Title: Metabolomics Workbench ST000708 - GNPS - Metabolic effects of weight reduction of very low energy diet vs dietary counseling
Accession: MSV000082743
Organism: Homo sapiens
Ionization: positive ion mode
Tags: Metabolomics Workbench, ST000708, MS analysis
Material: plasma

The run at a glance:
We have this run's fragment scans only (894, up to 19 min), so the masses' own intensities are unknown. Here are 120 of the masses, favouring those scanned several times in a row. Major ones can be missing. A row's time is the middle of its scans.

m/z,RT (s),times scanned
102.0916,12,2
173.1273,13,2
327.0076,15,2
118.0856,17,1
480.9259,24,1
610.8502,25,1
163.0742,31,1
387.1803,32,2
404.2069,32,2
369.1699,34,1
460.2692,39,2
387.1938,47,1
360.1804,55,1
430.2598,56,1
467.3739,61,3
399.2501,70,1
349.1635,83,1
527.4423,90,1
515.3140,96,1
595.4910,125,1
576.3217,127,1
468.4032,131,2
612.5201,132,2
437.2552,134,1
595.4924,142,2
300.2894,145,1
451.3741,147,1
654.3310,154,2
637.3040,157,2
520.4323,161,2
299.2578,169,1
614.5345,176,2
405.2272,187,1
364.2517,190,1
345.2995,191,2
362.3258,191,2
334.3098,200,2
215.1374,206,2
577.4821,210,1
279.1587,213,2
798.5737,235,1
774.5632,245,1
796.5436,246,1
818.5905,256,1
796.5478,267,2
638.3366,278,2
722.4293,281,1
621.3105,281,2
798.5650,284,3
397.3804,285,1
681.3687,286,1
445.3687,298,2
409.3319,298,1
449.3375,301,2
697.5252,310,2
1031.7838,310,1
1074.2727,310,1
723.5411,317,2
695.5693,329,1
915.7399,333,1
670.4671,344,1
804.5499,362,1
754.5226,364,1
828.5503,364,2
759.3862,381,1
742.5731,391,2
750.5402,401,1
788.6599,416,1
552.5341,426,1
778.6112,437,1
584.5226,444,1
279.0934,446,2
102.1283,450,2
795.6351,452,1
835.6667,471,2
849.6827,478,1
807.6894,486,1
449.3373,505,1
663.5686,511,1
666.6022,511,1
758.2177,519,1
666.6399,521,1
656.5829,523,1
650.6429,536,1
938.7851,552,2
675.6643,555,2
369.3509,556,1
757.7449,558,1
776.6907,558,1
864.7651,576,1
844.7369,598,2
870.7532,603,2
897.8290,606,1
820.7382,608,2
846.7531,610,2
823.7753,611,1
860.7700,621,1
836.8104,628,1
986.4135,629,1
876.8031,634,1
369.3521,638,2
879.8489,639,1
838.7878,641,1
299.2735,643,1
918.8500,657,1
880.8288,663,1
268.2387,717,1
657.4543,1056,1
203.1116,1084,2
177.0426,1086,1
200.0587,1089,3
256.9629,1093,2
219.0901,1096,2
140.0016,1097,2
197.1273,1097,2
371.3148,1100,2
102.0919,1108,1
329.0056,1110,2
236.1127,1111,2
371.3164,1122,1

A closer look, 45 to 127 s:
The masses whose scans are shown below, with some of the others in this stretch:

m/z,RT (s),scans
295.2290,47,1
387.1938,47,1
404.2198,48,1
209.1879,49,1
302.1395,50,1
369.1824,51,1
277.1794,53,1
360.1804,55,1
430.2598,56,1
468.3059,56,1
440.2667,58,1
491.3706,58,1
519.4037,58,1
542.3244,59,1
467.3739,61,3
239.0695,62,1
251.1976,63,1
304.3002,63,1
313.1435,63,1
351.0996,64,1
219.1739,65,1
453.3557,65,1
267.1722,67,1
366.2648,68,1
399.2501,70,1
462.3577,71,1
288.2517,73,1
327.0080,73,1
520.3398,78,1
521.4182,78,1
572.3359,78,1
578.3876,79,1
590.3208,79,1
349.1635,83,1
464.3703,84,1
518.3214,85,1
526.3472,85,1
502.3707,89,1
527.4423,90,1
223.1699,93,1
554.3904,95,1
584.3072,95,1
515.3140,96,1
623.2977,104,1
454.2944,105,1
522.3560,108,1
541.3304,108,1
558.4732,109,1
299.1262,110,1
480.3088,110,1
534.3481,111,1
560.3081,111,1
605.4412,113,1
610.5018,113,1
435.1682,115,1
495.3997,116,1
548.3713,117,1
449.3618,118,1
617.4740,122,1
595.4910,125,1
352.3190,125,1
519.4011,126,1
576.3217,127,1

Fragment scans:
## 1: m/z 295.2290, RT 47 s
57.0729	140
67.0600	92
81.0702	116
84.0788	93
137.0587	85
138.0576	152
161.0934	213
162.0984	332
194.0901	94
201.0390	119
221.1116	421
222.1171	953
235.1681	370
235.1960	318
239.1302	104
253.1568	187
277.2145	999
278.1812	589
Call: The ion is C18H31O3+. A better scan would help confirm this.

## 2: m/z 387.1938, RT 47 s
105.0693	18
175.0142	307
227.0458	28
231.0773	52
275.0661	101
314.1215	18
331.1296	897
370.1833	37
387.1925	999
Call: Best ion formula, uncertain: C21H27N2O5+. A better scan would help confirm this. Confidence 0.59.
Annotated peaks:
  m/z 231.0773 C12H11N2O3+
  m/z 275.0661 C13H11N2O5+
  m/z 331.1296 C17H19N2O5+
  m/z 387.1925 precursor

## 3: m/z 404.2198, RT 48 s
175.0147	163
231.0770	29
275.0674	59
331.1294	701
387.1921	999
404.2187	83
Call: Reads as metal adduct ion. Confidence 0.57.

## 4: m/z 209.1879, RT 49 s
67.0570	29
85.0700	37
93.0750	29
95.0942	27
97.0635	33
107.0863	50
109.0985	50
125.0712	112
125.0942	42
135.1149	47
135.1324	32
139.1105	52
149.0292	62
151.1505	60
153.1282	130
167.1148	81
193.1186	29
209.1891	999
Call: No confident match or formula.

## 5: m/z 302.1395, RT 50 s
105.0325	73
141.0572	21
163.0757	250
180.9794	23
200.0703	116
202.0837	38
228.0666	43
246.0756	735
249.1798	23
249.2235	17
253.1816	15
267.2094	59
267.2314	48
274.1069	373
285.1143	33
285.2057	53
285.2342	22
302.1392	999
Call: Likely formula C17H19NO4 ([M+H]+, ion C17H20NO4+). Confidence 0.72.
Annotated peaks:
  m/z 105.0325 C7H5O+
  m/z 163.0757 C10H11O2+
  m/z 200.0703 C12H10NO2+
  m/z 228.0666 C13H10NO3+
  m/z 246.0756 C13H12NO4+
  m/z 274.1069 C15H16NO4+
  m/z 302.1392 precursor

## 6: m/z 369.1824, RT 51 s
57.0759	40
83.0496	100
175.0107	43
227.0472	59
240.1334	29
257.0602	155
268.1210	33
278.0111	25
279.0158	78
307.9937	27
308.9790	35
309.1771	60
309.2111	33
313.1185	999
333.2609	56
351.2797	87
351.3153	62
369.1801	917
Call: Best ion formula, uncertain: C21H25N2O4+. A better scan would help confirm this. Confidence 0.85.
Annotated peaks:
  m/z 83.0496 C5H7O+
  m/z 313.1185 C17H17N2O4+
  m/z 369.1801 precursor

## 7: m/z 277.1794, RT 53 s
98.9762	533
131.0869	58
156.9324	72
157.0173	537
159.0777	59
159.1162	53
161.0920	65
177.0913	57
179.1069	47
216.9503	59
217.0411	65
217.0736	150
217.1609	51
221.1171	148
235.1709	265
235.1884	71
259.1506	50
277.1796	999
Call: Best ion formula, uncertain: C17H25O3+. Another ion of the same compound would help confirm this.

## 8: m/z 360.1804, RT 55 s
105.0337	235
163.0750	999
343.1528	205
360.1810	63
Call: [M+NH4]+ of C20H22O5; a weak lead is Di(propylene glycol) dibenzoate, CC(COCC(C)OC(=O)c1ccccc1)OC(=O)c1ccccc1 or something close to it. Confidence 0.58.
Ranked candidates for C20H22O5 [M+NH4]+:
  Di(propylene glycol) dibenzoate, CC(COCC(C)OC(=O)c1ccccc1)OC(=O)c1ccccc1 40%
  3-(3-benzoyloxypropoxy)propyl benzoate, O=C(OCCCOCCCOC(=O)c1ccccc1)c1ccccc1 8%
  2-(2-benzoyloxypropoxy)propyl benzoate, CC(COC(=O)c1ccccc1)OCC(C)OC(=O)c1ccccc1 4%
  2-(1-benzoyloxypropan-2-yloxy)propyl benzoate, CC(COC(=O)c1ccccc1)OC(C)COC(=O)c1ccccc1 3%
  not listed 45%
Annotated peaks:
  m/z 105.0337 C7H5O+
  m/z 163.0750 C10H11O2+
  m/z 343.1528 C20H23O5+
  m/z 360.1810 precursor

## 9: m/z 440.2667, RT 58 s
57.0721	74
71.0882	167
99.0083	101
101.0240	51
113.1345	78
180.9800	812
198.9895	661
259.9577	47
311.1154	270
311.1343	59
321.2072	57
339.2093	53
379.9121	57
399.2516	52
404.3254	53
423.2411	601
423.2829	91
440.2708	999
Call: [M+NH4]+ of C20H38O7S, probably Docusate, CCCCC(CC)COC(=O)CC(C(=O)OCC(CC)CCCC)S(=O)(=O)O. Confidence 0.75.
Ranked candidates for C20H38O7S [M+NH4]+:
  Docusate, CCCCC(CC)COC(=O)CC(C(=O)OCC(CC)CCCC)S(=O)(=O)O 75%
  1,4-dioctoxy-1,4-dioxobutane-2-sulfonic acid, CCCCCCCCOC(=O)CC(C(=O)OCCCCCCCC)S(=O)(=O)O 4%
  not listed 21%
Annotated peaks:
  m/z 99.0083 C4H3O3+
  m/z 101.0240 C4H5O3+
  m/z 180.9800 C4H5O6S+
  m/z 198.9895 C4H7O7S+
  m/z 311.1154 C12H23O7S+
  m/z 423.2411 C20H39O7S+
  m/z 440.2708 precursor

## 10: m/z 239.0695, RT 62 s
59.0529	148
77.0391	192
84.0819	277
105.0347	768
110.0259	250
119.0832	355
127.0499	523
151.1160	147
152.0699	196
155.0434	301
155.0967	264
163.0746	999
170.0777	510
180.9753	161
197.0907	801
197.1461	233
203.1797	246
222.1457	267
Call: Precursor loses C5H7NO3 to 110.0259. Fragments with one fitting formula: 77.0391 C6H5+.

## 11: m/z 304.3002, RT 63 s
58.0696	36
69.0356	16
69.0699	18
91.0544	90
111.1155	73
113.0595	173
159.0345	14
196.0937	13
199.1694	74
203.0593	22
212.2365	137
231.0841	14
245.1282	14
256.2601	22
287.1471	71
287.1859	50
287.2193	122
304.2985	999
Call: Best ion formula, uncertain: C21H38N+.

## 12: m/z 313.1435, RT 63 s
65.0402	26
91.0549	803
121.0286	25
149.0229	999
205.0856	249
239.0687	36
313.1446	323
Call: Likely Benzyl butyl phthalate, CCCCOC(=O)c1ccccc1C(=O)OCc1ccccc1 or a close isomer (C19H20O4, [M+H]+). Confidence 0.81. Likely class: Benzene and substituted derivatives.
Ranked candidates for C19H20O4 [M+H]+:
  Benzyl butyl phthalate, CCCCOC(=O)c1ccccc1C(=O)OCc1ccccc1 45%
  not listed 55%
Annotated peaks:
  m/z 91.0549 C7H7+
  m/z 149.0229 C8H5O3+
  m/z 205.0856 C12H13O3+
  m/z 313.1446 precursor

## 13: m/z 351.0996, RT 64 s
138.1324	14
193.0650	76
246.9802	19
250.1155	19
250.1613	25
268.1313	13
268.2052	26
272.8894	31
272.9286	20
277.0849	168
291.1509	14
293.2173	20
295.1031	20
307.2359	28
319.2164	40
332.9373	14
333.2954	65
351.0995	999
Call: The ion is C19H20KO4+. Another ion of the same compound would help confirm this.

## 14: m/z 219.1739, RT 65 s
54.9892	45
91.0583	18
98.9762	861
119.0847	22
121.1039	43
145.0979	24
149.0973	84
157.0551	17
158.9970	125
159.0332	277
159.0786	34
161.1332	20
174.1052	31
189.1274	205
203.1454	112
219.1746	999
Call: Best ion formula, uncertain: C15H23O+. The call may need more than this one scan. Some main peaks are unassigned, so the spectrum may be mixed.

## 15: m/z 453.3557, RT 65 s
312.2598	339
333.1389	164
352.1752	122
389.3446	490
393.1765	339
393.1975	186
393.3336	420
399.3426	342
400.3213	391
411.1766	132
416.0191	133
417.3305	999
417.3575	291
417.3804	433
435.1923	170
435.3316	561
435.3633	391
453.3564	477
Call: Best ion formula, uncertain: C27H49O5+. A better scan would help confirm this.

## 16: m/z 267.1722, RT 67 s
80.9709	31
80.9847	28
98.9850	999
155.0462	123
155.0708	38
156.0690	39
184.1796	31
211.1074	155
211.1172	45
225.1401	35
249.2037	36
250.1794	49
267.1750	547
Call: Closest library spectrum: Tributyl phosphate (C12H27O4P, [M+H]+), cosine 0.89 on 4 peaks; too weak to name it. Ranked ion formulas (unconfirmed): C12H28O4P+ 0.23.

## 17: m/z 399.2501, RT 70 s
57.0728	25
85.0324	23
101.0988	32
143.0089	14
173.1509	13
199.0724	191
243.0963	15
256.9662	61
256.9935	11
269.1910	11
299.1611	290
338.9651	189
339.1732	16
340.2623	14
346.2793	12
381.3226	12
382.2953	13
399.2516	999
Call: [M+H]+ of C18H39O7P, probably Tri(butoxyethyl)phosphate, CCCCOCCOP(=O)(OCCOCCCC)OCCOCCCC. Confidence 0.74. Likely class: Organic phosphoric acids and derivatives.
Ranked candidates for C18H39O7P [M+H]+:
  Tri(butoxyethyl)phosphate, CCCCOCCOP(=O)(OCCOCCCC)OCCOCCCC 74%
  not listed 26%
Annotated peaks:
  m/z 199.0724 C6H16O5P+
  m/z 299.1611 C12H28O6P+
  m/z 399.2516 precursor

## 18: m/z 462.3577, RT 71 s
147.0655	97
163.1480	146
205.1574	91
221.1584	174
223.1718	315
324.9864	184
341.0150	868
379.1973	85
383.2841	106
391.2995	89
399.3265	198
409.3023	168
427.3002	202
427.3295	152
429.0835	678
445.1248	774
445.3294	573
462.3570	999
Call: Best ion formula, uncertain: C28H48NO4+. A better scan would help confirm this. Some main peaks are unassigned, so the spectrum may be mixed.

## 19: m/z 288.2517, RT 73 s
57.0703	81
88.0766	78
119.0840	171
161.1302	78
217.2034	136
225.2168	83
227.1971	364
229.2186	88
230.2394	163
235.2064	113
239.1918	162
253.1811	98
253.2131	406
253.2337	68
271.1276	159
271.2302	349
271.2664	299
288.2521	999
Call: The ion is C16H34NO3+. A better scan would help confirm this.

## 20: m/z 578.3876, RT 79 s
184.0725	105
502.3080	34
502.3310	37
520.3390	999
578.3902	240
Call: Ranked ion formulas (unconfirmed): C36H52NO5+ 0.08.

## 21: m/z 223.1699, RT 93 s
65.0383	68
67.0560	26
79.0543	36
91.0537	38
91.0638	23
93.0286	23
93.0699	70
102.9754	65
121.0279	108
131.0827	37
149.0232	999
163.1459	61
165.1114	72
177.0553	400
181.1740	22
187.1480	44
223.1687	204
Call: Best ion formula, uncertain: C14H23O2+. The call may need more than this one scan. Some main peaks are unassigned, so the spectrum may be mixed.

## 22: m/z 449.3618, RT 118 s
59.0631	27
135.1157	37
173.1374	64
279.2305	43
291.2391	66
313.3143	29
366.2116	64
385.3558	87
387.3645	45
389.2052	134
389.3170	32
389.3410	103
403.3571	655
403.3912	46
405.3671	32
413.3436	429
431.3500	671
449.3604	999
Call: Best ion formula, uncertain: C28H49O4+. Another ion of the same compound would help confirm this. Confidence 0.83.
Annotated peaks:
  m/z 135.1157 C10H15+
  m/z 279.2305 C18H31O2+
  m/z 387.3645 C27H47O+
  m/z 389.3410 C26H45O2+
  m/z 403.3571 C27H47O2+
  m/z 413.3436 C28H45O2+
  m/z 431.3500 C28H47O3+
  m/z 449.3604 precursor

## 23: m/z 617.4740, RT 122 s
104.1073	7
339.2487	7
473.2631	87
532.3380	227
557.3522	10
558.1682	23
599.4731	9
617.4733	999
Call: The ion is C36H66NaO6+. Another ion of the same compound would help confirm this.

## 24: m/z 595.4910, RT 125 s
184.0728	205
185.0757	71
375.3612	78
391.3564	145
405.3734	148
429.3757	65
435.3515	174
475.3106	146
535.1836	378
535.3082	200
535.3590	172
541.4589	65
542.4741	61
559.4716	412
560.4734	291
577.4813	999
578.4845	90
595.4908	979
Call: Best ion formula, uncertain: C36H67O6+. Confidence 0.53.
Annotated peaks:
  m/z 375.3612 C26H47O+
  m/z 391.3564 C26H47O2+
  m/z 405.3734 C27H49O2+
  m/z 541.4589 C36H61O3+
  m/z 559.4716 C36H63O4+
  m/z 577.4813 C36H65O5+
  m/z 595.4908 precursor

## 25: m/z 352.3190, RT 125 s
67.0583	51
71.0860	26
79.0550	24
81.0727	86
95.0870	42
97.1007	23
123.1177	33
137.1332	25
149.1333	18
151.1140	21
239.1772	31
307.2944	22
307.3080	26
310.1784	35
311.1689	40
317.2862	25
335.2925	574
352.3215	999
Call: Best ion formula, uncertain: C22H42NO2+. A better scan would help confirm this. Confidence 0.90.
Annotated peaks:
  m/z 71.0860 C5H11+
  m/z 79.0550 C6H7+
  m/z 97.1007 C7H13+
  m/z 123.1177 C9H15+
  m/z 137.1332 C10H17+
  m/z 335.2925 C22H39O2+
  m/z 352.3215 precursor

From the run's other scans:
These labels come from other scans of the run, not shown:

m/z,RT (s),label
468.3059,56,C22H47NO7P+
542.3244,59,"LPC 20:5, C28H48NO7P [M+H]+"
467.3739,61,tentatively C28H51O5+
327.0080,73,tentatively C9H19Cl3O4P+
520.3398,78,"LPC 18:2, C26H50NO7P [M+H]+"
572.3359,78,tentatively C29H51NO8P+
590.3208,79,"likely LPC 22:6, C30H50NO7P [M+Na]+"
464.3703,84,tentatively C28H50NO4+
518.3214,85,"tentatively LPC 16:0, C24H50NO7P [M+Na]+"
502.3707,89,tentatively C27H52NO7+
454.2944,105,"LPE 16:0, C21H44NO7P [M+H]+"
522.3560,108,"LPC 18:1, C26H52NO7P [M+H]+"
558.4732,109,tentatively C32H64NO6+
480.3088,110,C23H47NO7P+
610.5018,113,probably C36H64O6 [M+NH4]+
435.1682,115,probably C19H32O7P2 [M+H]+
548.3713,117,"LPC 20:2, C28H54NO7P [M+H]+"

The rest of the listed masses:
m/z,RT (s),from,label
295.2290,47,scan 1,probably C18H31O3+
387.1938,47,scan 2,tentatively C21H27N2O5+
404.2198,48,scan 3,probably a metal adduct ion
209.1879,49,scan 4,unknown
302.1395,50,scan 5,probably C17H19NO4 [M+H]+
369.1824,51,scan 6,tentatively C21H25N2O4+
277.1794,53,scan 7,tentatively C17H25O3+
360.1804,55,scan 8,"tentatively Di(propylene glycol) dibenzoate or an isomer, C20H22O5 [M+NH4]+, usually a lab contaminant"
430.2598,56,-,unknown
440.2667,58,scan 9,"likely Docusate, C20H38O7S [M+NH4]+, usually a lab contaminant"
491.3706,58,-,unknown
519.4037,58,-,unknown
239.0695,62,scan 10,unknown
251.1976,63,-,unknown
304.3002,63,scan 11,tentatively C21H38N+
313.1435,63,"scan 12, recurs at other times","likely Benzyl butyl phthalate or an isomer, C19H20O4 [M+H]+, usually a lab contaminant (perhaps background, or a peak's tail)"
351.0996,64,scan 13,probably C19H20KO4+
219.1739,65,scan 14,tentatively C15H23O+ (the spectrum may be mixed)
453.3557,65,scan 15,tentatively C27H49O5+
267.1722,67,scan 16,unknown
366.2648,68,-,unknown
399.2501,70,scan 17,"likely Tri(butoxyethyl)phosphate, C18H39O7P [M+H]+, usually a lab contaminant"
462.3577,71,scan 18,tentatively C28H48NO4+ (the spectrum may be mixed)
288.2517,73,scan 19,probably C16H34NO3+
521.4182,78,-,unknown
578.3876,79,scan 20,unknown
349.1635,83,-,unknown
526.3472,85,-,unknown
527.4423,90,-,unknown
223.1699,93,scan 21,tentatively C14H23O2+ (the spectrum may be mixed)
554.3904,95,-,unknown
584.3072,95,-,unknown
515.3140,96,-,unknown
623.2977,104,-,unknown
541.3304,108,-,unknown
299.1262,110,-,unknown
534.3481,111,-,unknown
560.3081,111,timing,probably [M+K]+ of the molecule that gives 522.3560 (LPC 18:1)
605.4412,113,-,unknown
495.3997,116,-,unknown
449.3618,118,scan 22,tentatively C28H49O4+
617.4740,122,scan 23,probably C36H66NaO6+
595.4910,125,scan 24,tentatively C36H67O6+
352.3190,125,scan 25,tentatively C22H42NO2+
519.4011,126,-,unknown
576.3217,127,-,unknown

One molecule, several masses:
- At 108 s, 2 masses probably come from one molecule, LPC 18:1 (C26H52NO7P): 522.3560 [M+H]+ and 560.3081 [M+K]+.